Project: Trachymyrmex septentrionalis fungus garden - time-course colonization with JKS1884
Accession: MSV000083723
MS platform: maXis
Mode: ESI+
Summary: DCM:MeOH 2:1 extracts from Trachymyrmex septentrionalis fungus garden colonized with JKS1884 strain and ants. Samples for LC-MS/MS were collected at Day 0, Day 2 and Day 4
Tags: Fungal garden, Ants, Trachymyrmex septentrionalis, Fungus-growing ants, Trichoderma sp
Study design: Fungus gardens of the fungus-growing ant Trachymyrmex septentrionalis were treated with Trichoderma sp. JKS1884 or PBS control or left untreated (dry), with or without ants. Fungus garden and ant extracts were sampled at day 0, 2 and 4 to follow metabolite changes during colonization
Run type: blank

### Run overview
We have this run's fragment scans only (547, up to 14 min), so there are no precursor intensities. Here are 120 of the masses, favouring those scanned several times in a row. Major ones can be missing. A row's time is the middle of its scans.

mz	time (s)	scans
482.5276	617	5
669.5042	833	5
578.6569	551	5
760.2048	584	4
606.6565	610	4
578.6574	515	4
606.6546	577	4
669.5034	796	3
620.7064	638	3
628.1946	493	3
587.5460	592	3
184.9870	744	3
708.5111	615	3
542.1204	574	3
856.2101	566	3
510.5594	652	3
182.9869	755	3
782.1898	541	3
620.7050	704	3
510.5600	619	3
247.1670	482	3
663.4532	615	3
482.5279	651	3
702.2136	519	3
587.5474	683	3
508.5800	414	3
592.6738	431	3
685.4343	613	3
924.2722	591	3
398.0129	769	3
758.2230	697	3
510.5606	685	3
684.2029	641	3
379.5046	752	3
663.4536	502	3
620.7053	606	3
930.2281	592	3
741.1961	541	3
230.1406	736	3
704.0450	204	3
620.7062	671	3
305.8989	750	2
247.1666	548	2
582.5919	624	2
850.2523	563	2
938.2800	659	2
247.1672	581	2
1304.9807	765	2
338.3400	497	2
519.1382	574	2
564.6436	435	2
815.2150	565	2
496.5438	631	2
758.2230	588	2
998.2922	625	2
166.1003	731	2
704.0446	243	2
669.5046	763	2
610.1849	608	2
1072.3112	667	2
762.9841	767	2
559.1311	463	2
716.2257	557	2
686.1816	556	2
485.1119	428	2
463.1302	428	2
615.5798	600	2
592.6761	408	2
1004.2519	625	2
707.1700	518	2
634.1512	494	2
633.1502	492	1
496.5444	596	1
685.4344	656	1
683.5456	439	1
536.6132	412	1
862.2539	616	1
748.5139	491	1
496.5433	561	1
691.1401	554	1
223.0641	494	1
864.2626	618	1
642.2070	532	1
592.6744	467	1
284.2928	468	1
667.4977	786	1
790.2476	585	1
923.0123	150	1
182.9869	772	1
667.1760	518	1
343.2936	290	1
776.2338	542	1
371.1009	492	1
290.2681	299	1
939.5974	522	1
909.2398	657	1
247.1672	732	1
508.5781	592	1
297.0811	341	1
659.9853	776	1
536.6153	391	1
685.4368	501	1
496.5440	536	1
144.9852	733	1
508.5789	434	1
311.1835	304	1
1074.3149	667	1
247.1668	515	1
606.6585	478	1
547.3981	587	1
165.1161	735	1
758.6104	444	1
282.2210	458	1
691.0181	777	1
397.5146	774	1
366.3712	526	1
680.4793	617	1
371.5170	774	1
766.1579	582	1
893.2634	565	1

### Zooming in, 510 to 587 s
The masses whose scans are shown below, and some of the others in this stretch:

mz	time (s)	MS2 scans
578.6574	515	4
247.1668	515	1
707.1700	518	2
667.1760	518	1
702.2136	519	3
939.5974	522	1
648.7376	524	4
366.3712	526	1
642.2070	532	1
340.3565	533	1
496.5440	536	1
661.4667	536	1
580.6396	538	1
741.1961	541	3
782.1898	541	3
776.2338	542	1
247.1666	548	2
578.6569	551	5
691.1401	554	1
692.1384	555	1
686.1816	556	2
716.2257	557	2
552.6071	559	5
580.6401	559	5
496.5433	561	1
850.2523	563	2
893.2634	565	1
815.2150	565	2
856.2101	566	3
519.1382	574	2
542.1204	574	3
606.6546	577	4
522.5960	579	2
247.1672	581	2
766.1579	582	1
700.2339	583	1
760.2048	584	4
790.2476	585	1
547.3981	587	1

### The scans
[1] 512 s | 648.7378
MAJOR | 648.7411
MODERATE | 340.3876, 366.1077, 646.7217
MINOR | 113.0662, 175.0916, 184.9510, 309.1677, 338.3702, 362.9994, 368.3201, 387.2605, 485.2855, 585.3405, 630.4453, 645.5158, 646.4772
Tentative composition C45H94N+.

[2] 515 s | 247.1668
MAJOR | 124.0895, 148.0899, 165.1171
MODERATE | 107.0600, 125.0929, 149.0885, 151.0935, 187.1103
The ion is C12H19N6+. This scan alone may not settle the call. Much of the strong signal is not assigned to this ion.

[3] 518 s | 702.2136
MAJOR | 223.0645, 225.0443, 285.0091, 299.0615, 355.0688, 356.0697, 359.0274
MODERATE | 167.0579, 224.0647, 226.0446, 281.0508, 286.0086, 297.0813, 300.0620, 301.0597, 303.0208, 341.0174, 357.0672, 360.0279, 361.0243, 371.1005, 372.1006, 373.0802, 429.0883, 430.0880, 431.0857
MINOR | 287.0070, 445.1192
Reads as siloxane background ion. Confidence 0.95.

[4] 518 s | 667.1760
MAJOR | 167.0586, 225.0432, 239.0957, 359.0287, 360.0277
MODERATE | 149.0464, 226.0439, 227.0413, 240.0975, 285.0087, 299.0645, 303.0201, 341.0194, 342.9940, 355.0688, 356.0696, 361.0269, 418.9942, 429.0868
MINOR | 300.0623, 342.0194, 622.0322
Reads as siloxane background ion. Confidence 0.95.

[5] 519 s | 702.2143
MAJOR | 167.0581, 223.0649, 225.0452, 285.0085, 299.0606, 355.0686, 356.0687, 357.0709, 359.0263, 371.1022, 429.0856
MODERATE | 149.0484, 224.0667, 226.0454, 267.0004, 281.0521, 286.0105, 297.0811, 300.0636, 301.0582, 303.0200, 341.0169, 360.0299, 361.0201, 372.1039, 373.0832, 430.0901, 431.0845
Reads as siloxane background ion. Confidence 0.95.

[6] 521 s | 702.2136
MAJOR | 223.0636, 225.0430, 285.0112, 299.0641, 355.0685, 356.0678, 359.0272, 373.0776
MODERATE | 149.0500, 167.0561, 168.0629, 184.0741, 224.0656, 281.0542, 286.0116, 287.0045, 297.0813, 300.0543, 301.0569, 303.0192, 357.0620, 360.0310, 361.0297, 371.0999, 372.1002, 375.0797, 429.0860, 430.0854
Reads as siloxane background ion. Confidence 0.95.

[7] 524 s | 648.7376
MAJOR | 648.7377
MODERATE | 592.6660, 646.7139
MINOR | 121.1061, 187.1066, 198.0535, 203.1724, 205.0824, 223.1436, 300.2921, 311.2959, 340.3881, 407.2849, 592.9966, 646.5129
Tentative composition C45H94N+. This scan alone may not settle the call.

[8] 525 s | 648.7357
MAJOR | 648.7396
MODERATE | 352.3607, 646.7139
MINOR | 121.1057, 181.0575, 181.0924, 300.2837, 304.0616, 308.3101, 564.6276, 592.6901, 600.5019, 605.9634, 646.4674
Tentative composition C45H94N+. This scan alone may not settle the call.

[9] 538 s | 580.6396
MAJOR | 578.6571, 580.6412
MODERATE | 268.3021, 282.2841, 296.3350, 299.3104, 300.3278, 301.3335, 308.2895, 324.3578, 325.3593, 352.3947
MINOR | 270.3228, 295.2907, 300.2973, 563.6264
Tentative composition C39H82NO+. This scan alone may not settle the call. Much of the strong signal is not assigned to this ion.

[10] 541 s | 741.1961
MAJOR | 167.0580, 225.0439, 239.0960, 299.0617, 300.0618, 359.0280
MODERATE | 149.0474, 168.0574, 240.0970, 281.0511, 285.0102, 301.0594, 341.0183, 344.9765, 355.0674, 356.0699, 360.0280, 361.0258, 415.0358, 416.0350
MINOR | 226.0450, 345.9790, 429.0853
Reads as siloxane background ion. Confidence 0.95.

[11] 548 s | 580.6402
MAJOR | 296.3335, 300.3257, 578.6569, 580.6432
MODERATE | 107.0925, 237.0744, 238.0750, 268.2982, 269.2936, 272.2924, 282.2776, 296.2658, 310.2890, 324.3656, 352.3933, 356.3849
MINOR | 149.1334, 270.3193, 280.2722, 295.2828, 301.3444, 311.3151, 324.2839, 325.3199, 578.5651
Tentative composition C39H82NO+. This scan alone may not settle the call.

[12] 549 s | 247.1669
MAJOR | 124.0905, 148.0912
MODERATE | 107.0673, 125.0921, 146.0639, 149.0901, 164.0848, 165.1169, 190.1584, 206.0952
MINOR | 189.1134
Tentative composition C12H19N6+. This spectrum alone may not be enough to confirm it. Much of the strong signal is not assigned to this ion.

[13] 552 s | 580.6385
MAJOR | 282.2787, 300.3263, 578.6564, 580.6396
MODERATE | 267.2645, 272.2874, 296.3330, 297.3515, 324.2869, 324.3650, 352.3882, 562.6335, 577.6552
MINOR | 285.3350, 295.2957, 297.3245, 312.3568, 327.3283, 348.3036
Tentative composition C39H82NO+. This scan alone may not settle the call.

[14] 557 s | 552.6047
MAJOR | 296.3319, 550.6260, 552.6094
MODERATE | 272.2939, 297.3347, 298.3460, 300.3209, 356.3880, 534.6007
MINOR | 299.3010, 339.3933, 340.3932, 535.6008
Tentative composition C37H78NO+.

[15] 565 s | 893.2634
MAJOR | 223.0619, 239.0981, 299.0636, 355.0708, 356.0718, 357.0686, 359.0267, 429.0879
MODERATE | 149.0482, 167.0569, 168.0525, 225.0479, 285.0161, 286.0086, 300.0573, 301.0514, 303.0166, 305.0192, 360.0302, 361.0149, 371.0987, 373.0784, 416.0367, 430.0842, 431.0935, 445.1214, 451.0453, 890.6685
Reads as siloxane background ion. Confidence 0.95.

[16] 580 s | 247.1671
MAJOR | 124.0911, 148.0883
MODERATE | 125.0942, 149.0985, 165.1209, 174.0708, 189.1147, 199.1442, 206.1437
The ion is C12H19N6+. This scan alone may not settle the call. Much of the strong signal is not assigned to this ion.

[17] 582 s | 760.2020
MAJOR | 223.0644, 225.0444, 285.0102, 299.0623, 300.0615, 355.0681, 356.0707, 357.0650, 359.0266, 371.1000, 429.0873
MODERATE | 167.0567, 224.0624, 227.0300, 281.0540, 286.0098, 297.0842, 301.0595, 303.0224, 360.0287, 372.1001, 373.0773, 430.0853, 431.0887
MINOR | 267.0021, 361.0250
Reads as siloxane background ion. Confidence 0.95.

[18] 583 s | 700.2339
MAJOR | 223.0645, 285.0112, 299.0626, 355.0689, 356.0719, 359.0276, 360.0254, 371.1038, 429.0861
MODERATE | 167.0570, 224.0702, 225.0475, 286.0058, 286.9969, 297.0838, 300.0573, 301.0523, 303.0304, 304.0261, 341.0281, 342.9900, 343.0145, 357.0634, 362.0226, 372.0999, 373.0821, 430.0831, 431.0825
Reads as siloxane background ion. This scan alone may not settle the call. Confidence 0.93.

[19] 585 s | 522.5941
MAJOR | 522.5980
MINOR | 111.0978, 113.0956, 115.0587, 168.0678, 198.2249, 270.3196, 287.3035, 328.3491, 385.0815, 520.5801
Tentative composition C36H76N+. This scan alone may not settle the call.

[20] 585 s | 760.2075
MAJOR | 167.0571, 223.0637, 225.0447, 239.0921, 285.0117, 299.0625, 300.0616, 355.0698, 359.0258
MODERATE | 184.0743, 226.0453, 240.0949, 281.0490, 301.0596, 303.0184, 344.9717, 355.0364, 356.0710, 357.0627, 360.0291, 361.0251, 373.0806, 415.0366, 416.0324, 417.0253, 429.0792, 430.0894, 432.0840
Reads as siloxane background ion. Confidence 0.60.

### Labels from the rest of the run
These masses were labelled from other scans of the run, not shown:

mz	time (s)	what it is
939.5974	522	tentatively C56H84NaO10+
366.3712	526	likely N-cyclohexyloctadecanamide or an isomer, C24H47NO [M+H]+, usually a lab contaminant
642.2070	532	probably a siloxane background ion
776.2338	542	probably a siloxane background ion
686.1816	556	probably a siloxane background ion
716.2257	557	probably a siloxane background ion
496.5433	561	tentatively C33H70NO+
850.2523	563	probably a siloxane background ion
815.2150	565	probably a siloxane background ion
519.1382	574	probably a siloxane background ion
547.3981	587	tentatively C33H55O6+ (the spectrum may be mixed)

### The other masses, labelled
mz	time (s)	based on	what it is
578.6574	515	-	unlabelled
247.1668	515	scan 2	probably C12H19N6+ (the spectrum may be mixed)
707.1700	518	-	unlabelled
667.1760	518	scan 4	probably a siloxane background ion
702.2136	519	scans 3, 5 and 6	probably a siloxane background ion
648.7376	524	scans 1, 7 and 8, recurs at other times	tentatively C45H94N+ (perhaps background, or a peak's tail)
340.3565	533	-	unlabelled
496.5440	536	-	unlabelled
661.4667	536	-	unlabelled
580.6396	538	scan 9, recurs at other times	tentatively C39H82NO+ (the spectrum may be mixed) (perhaps background, or a peak's tail)
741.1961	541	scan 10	probably a siloxane background ion
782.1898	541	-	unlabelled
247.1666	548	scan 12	tentatively C12H19N6+ (the spectrum may be mixed)
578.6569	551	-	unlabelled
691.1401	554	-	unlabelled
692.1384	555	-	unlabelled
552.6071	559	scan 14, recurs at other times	tentatively C37H78NO+ (perhaps background, or a peak's tail)
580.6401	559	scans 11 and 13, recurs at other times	tentatively C39H82NO+ (perhaps background, or a peak's tail)
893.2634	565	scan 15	probably a siloxane background ion
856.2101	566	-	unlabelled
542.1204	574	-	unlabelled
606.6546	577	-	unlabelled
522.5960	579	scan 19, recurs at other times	tentatively C36H76N+ (perhaps background, or a peak's tail)
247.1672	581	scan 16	probably C12H19N6+ (the spectrum may be mixed)
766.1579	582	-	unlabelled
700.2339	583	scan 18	probably a siloxane background ion
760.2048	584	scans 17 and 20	probably a siloxane background ion
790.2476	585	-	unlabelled